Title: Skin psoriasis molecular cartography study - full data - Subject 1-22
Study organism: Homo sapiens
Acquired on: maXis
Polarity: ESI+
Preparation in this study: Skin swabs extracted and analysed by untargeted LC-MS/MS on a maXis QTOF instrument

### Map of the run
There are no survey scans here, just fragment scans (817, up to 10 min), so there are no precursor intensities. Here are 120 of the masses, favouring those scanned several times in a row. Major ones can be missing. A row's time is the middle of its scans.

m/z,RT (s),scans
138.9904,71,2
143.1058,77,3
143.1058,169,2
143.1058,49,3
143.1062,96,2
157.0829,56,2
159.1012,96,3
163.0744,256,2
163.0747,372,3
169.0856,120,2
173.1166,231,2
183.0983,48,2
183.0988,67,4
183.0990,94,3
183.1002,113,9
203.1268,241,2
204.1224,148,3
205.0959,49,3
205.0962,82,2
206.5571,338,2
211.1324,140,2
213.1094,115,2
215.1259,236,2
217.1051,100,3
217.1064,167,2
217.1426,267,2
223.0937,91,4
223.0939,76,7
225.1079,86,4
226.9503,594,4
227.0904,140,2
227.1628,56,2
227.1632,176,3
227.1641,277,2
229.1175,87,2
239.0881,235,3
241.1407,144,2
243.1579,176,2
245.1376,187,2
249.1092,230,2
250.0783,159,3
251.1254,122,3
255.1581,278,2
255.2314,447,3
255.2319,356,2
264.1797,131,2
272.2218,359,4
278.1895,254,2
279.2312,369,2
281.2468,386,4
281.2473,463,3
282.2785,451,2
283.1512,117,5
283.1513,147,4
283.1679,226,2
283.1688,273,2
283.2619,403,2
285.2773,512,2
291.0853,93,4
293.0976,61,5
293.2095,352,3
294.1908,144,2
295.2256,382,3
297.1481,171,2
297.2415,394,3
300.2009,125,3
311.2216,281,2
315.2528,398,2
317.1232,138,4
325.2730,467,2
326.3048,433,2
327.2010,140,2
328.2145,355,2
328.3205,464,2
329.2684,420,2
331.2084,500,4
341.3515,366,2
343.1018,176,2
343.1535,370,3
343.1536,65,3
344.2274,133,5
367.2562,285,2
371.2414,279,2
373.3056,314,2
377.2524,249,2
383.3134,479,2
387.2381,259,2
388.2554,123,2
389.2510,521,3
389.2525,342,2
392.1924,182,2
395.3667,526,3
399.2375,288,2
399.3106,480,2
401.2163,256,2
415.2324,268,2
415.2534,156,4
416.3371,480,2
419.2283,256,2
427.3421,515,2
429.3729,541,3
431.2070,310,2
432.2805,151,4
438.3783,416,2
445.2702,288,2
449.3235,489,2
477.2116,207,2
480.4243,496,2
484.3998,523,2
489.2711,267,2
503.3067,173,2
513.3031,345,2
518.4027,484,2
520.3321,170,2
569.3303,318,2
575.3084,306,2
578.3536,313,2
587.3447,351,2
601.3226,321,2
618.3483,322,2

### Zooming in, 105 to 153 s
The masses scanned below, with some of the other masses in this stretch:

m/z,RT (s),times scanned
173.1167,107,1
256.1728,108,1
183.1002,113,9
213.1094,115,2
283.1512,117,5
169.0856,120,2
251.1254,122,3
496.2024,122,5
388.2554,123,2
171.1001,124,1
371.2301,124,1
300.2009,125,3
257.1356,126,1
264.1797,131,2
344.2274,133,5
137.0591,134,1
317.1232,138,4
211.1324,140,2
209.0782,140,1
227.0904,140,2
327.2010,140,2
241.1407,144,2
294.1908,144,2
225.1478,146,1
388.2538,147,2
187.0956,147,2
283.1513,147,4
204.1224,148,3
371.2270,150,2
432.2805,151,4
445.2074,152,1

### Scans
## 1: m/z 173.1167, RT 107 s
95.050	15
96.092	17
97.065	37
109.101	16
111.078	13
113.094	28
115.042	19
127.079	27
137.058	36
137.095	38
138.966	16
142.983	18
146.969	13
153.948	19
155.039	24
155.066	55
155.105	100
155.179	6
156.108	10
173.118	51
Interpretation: C9H17O3+; most likely C9H16O3 as [M+H]+. No structure assigned.

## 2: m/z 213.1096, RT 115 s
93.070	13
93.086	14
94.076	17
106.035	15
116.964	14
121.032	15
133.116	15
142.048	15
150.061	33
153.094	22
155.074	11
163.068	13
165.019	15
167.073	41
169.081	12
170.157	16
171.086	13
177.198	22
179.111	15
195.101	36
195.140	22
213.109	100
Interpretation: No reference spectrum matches. No formula scored well. Low-mass fragments fit 171.086 C6H11N4O2+.

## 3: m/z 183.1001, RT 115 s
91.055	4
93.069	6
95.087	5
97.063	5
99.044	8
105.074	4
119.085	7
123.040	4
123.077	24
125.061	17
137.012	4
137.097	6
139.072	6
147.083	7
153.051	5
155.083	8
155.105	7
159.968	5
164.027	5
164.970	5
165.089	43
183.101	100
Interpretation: Ion formula C10H15O3+; adduct and structure open. A better scan would help confirm this.

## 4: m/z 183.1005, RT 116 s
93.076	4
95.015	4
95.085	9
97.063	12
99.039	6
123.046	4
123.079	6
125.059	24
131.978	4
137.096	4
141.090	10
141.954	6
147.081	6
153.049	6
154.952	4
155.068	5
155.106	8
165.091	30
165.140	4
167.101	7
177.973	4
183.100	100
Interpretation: C10H15O3+; most likely C10H14O3 as [M+H]+. No structure assigned. A better scan would help confirm this. Confidence 0.84.
Annotated peaks: 95.085 = C7H11+ loss of C3H4O3 | 123.079 = C8H11O+ loss of C2H4O2 | 125.059 = C7H9O2+ loss of C3H6O | 137.096 = C9H13O+ loss of CH2O2 | 141.090 = C8H13O2+ loss of C2H2O | 155.106 = C9H15O2+ loss of CO | 165.091 = C10H13O2+ loss of H2O | 183.100 = C10H15O3+ precursor

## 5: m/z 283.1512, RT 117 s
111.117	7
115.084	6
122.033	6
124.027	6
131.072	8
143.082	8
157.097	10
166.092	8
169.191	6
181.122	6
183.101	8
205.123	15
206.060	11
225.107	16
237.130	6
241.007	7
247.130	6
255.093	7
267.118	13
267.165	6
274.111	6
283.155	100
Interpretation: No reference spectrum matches. No formula scored well. Neutral losses: 2 H2O to 247.130. Low-mass fragments fit 111.117 C8H15+.

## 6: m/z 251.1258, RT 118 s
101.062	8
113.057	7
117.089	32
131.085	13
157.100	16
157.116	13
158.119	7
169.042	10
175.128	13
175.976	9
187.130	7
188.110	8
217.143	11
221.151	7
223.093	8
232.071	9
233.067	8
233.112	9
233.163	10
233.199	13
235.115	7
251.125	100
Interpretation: Ion formula probably C12H20NaO4+. A better scan would help confirm this.

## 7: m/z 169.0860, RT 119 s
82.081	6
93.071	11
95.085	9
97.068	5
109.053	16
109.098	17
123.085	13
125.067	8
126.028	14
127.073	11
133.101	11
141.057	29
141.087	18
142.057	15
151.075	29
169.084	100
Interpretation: C9H13O3+; most likely C9H12O3 as [M+H]+. No structure assigned.

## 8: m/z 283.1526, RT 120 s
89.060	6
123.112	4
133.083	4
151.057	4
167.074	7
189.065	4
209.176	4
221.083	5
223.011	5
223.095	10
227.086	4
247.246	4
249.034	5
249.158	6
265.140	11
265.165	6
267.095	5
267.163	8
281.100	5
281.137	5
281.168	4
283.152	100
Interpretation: Ion formula probably C15H23O5+. A better scan would help confirm this.

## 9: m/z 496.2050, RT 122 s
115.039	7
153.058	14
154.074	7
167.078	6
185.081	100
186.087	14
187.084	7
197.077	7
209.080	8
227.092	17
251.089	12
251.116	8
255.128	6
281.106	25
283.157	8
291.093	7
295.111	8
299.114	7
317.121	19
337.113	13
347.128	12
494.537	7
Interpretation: Ion formula probably C20H34NO13+. Confidence 0.59.
Annotated peaks: 115.039 = C5H7O3+ | 153.058 = C11H7N+• | 185.081 = C9H13O4+ | 209.080 = C11H13O4+ | 227.092 = C14H13NO2+• | 251.089 = C13H15O5+ | 317.121 = C14H21O8+ | 337.113 = C13H21O10+
Possible structures for C20H30O13 [M+NH4]+ (probability): COc1cc(OC2OC(COC3OCC(O)C(O)C3O)C(O)C(O)C2O)cc(OC)c1OC, p=0.08 | Kelampayoside A, COc1cc(OC2OC(COC3OCC(O)(CO)C3O)C(O)C(O)C2O)cc(OC)c1OC, p=0.05 | other, p=0.87

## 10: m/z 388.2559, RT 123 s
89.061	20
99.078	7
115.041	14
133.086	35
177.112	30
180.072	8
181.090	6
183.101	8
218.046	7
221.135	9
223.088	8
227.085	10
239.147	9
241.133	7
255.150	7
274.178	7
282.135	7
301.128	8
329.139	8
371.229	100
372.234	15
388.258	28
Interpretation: [M+NH4]+ of C16H34O9, probably Octaethylene glycol, OCCOCCOCCOCCOCCOCCOCCOCCO. A better scan would help confirm this. Confidence 0.74.
Annotated peaks: 133.086 = C6H13O3+ from *CCOCCOCCO | 177.112 = C8H17O4+ from *CCOCCOCCOCCO | 183.101 = C10H15O3+ | 239.147 = C10H23O6+ from *OCCOCCOCCOCCOCCO | 371.229 = C16H35O9+ loss of NH3
Possible structures for C16H34O9 [M+NH4]+ (probability): Octaethylene glycol, OCCOCCOCCOCCOCCOCCOCCOCCO, p=0.74 | other, p=0.26

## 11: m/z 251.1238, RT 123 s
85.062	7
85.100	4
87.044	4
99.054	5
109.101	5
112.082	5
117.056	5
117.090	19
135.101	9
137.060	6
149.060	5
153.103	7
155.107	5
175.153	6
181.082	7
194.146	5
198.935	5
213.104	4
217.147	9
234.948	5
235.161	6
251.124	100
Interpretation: Ion formula probably C12H20NaO4+. A better scan would help confirm this.

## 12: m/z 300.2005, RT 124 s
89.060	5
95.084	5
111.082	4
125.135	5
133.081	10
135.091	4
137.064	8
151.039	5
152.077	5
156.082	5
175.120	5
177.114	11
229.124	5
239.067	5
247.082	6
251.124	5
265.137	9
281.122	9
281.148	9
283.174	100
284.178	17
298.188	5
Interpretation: [M+NH4]+ of C12H26O7, probably Hexaethylene glycol, OCCOCCOCCOCCOCCOCCO. A better scan would help confirm this. Confidence 0.83.
Annotated peaks: 89.060 = C4H9O2+ from *CCOCCO | 95.084 = C7H11+ | 283.174 = C12H27O7+ loss of NH3
Possible structures for C12H26O7 [M+NH4]+ (probability): Hexaethylene glycol, OCCOCCOCCOCCOCCOCCO, p=0.83 | other, p=0.17

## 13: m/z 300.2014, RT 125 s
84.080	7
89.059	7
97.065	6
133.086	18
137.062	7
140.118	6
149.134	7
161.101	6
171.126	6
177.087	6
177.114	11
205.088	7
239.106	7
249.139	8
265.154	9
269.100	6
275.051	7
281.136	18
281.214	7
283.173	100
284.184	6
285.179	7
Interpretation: Ion formula probably C12H30NO7+. This ion alone may not settle the call. Confidence 0.68.
Annotated peaks: 89.059 = C4H9O2+ | 97.065 = C6H9O+ | 133.086 = C6H13O3+ | 283.173 = C12H27O7+ loss of NH3

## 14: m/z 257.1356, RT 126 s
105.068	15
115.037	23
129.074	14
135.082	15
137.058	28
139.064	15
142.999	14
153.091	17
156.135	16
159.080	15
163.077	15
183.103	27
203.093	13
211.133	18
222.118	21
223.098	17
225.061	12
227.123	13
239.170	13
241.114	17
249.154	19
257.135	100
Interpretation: Possibly a dimer of the ion at 129.074. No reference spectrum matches. No formula scored well. Neutral losses: CH2O to 227.123.

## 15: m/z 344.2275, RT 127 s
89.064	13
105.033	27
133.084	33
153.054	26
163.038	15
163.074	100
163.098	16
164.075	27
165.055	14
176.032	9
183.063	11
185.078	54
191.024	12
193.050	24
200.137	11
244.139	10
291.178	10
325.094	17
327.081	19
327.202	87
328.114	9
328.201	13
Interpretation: heptaethylene glycol, OCCOCCOCCOCCOCCOCCOCCO; C14H30O8, [M+NH4]+. No standard was run. Confidence 0.91. Likely class: Organooxygen compounds. A better scan would help confirm this.
Annotated peaks: 105.033 = C7H5O+ | 153.054 = C8H9O3+ | 163.074 = C10H11O2+ | 163.098 = C10H13NO+• | 165.055 = C9H9O3+ | 183.063 = C9H11O4+ | 291.178 = C14H27O6+ loss of 2 H2O + NH3 | 327.202 = C14H31O8+ loss of NH3
Possible structures for C14H30O8 [M+NH4]+ (probability): heptaethylene glycol, OCCOCCOCCOCCOCCOCCOCCO, p=0.91 | other, p=0.09

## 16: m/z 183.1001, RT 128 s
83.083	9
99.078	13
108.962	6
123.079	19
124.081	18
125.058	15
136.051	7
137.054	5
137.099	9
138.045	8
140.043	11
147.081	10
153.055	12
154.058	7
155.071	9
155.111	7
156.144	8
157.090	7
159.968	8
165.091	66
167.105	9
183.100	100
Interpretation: Ion formula C10H15O3+; adduct and structure open. A better scan would help confirm this.

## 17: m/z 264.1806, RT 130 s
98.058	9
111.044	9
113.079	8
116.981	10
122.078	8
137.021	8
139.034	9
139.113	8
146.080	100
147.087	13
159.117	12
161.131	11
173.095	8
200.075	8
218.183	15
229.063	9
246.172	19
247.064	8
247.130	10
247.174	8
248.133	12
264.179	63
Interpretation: Ion formula probably C12H26NO5+. Confidence 0.59.
Annotated peaks: 111.044 = C6H7O2+ | 146.080 = C6H12NO3+ | 264.179 = C12H26NO5+ precursor

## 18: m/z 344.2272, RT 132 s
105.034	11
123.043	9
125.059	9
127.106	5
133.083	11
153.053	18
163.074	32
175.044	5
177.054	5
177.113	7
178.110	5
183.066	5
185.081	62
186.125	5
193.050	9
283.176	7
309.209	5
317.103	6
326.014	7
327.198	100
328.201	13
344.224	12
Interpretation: [M+NH4]+ of C14H30O8, probably heptaethylene glycol, OCCOCCOCCOCCOCCOCCOCCO. Confidence 0.89. Likely class: Organooxygen compounds. A better scan would help confirm this.
Annotated peaks: 105.034 = C7H5O+ | 123.043 = C7H7O2+ | 125.059 = C7H9O2+ | 153.053 = C8H9O3+ | 163.074 = C10H11O2+ | 177.113 = C8H17O4+ from *CCOCCOCCOCCO | 185.081 = C9H13O4+ | 327.198 = C14H31O8+ loss of NH3 | 344.224 = C14H34NO8+ precursor
Possible structures for C14H30O8 [M+NH4]+ (probability): heptaethylene glycol, OCCOCCOCCOCCOCCOCCOCCO, p=0.89 | other, p=0.11

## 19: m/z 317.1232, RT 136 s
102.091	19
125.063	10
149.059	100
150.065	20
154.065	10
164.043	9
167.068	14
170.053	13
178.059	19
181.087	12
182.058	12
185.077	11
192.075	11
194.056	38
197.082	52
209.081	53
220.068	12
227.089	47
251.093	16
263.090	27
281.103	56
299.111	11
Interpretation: C14H21O8+; most likely C14H20O8 as [M+H]+. No structure assigned. Confidence 0.87.
Annotated peaks: 149.059 = C9H9O2+ | 167.068 = C9H11O3+ | 182.058 = C9H10O4+• | 194.056 = C10H10O4+• | 209.081 = C11H13O4+ | 227.089 = C11H15O5+ loss of C3H6O3 | 263.090 = C14H15O5+ loss of 3 H2O | 281.103 = C14H17O6+ loss of 2 H2O | 299.111 = C14H19O7+ loss of H2O

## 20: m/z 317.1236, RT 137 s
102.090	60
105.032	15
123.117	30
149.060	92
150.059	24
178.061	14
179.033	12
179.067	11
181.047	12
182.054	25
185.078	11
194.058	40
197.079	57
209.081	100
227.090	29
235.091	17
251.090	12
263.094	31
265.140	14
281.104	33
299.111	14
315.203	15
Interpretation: C14H21O8+; most likely C14H20O8 as [M+H]+. No structure assigned. Confidence 0.89.
Annotated peaks: 105.032 = C7H5O+ | 123.117 = C9H15+ | 149.060 = C9H9O2+ | 178.061 = C10H10O3+• | 194.058 = C10H10O4+• | 197.079 = C10H13O4+ | 209.081 = C11H13O4+ | 227.090 = C11H15O5+ loss of C3H6O3 | 251.090 = C13H15O5+ | 299.111 = C14H19O7+ loss of H2O

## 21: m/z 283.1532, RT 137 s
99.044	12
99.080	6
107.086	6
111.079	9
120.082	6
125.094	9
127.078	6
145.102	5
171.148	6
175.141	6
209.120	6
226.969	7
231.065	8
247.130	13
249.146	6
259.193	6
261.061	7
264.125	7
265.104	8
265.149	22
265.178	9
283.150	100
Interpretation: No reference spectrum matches. No formula scored well. Neutral losses: 2 H2O to 247.130. Low-mass fragments fit 145.102 C11H13+, 107.086 C8H11+.

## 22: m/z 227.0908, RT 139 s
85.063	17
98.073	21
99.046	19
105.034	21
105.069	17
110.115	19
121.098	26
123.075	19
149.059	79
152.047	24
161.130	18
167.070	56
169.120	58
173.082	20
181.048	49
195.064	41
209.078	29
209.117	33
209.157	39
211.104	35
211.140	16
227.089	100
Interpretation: Ion formula probably C11H15O5+.

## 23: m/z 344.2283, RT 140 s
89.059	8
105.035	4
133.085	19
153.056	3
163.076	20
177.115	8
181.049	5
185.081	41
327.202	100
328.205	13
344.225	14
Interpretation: heptaethylene glycol, OCCOCCOCCOCCOCCOCCOCCO; C14H30O8, [M+NH4]+. No standard was run. Confidence 0.91. Likely class: Organooxygen compounds. A better scan would help confirm this.
Annotated peaks: 89.059 = C4H9O2+ from *CCOCCO | 133.085 = C6H13O3+ from *CCOCCOCCO | 163.076 = C10H11O2+ | 185.081 = C9H13O4+ | 327.202 = C14H31O8+ loss of NH3 | 344.225 = C14H34NO8+ precursor
Possible structures for C14H30O8 [M+NH4]+ (probability): heptaethylene glycol, OCCOCCOCCOCCOCCOCCOCCO, p=0.91 | other, p=0.09

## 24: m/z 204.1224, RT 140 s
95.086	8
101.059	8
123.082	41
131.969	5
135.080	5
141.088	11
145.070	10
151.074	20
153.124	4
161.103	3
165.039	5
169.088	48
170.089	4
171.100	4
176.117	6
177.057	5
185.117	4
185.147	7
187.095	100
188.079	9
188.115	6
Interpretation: C9H18NO4+; most likely C9H14O4 as [M+NH4]+. No structure assigned. A better scan would help confirm this. Confidence 0.89.
Annotated peaks: 95.086 = C7H11+ | 101.059 = C5H9O2+ | 151.074 = C9H11O2+ loss of 2 H2O + NH3 | 187.095 = C9H15O4+ loss of NH3

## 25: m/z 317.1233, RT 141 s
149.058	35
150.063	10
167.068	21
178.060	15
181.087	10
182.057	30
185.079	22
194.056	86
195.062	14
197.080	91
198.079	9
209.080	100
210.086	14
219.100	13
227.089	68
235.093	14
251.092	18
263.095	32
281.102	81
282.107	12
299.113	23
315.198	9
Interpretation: C14H21O8+; most likely C14H20O8 as [M+H]+. No structure assigned. Confidence 0.87.
Annotated peaks: 149.058 = C9H9O2+ | 167.068 = C9H11O3+ | 182.057 = C9H10O4+• | 185.079 = C9H13O4+ | 194.056 = C10H10O4+• | 197.080 = C10H13O4+ | 209.080 = C11H13O4+ | 219.100 = C13H15O3+ | 227.089 = C11H15O5+ loss of C3H6O3 | 251.092 = C13H15O5+ | 281.102 = C14H17O6+ loss of 2 H2O | 299.113 = C14H19O7+ loss of H2O

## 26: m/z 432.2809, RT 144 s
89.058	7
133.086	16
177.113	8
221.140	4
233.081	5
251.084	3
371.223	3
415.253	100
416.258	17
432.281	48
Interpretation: [M+NH4]+ of C18H38O10, probably Nonaethylene glycol, OCCOCCOCCOCCOCCOCCOCCOCCOCCO. Confidence 0.83. Likely class: Organooxygen compounds.
Annotated peaks: 89.058 = C4H9O2+ from *CCOCCO | 133.086 = C6H13O3+ from *CCOCCOCCO | 415.253 = C18H39O10+ loss of NH3 | 432.281 = C18H42NO10+ precursor
Possible structures for C18H38O10 [M+NH4]+ (probability): Nonaethylene glycol, OCCOCCOCCOCCOCCOCCOCCOCCOCCO, p=0.83 | other, p=0.17

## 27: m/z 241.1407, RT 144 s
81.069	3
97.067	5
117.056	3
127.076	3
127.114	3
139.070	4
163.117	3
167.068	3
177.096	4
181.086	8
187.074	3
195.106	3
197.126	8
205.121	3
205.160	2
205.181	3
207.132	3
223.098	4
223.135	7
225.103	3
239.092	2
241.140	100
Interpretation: Ion formula probably C11H22NaO4+. A better scan would help confirm this.

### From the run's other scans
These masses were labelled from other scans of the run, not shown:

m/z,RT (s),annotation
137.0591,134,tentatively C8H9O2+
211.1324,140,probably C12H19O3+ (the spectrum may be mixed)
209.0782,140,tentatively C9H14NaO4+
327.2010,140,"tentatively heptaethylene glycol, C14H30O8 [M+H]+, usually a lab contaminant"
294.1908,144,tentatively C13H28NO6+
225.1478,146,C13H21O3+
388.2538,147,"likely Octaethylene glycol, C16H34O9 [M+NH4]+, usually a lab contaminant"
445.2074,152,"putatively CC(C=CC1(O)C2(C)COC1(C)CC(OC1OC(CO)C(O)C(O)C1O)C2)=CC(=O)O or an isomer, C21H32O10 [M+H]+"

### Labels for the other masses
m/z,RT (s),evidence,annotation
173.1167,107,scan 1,probably C9H16O3 [M+H]+
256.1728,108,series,"likely a PEG-type polymer or detergent, in a series with steps of C2H4O"
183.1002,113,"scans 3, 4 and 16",probably C10H14O3 [M+H]+
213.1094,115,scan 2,unknown
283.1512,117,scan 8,tentatively C15H23O5+
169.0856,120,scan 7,probably C9H12O3 [M+H]+
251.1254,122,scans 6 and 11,tentatively C12H20NaO4+
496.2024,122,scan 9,tentatively C20H34NO13+
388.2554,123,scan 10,"likely Octaethylene glycol, C16H34O9 [M+NH4]+, usually a lab contaminant"
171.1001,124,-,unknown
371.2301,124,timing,"probably [M+H]+ of the molecule that gives 388.2554 (likely Octaethylene glycol), usually a lab contaminant"
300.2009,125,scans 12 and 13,"likely Hexaethylene glycol, C12H26O7 [M+NH4]+, usually a lab contaminant"
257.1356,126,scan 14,unknown
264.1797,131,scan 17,tentatively C12H26NO5+
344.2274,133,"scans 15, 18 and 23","likely heptaethylene glycol, C14H30O8 [M+NH4]+, usually a lab contaminant"
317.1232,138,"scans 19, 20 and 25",probably C14H20O8 [M+H]+
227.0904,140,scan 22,tentatively C11H15O5+
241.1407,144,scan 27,tentatively C11H22NaO4+
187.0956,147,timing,probably [M+H]+ of the molecule that gives 204.1224 (C9H14O4)
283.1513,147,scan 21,unknown
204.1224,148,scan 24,probably C9H14O4 [M+NH4]+
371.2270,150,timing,"probably [M+H]+ of the molecule that gives 388.2538 (likely Octaethylene glycol), usually a lab contaminant"
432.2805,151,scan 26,"likely Nonaethylene glycol, C18H38O10 [M+NH4]+, usually a lab contaminant"

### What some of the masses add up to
- At 123 s, 2 masses probably come from one molecule, likely Octaethylene glycol (C16H34O9), usually a lab contaminant: 388.2554 [M+NH4]+ and 371.2301 [M+H]+.
- At 147 s, 2 masses probably come from one molecule, likely Octaethylene glycol (C16H34O9), usually a lab contaminant: 388.2538 [M+NH4]+ and 371.2270 [M+H]+.
- At 148 s, 2 masses probably come from one molecule, C9H14O4: 204.1224 [M+NH4]+ and 187.0956 [M+H]+.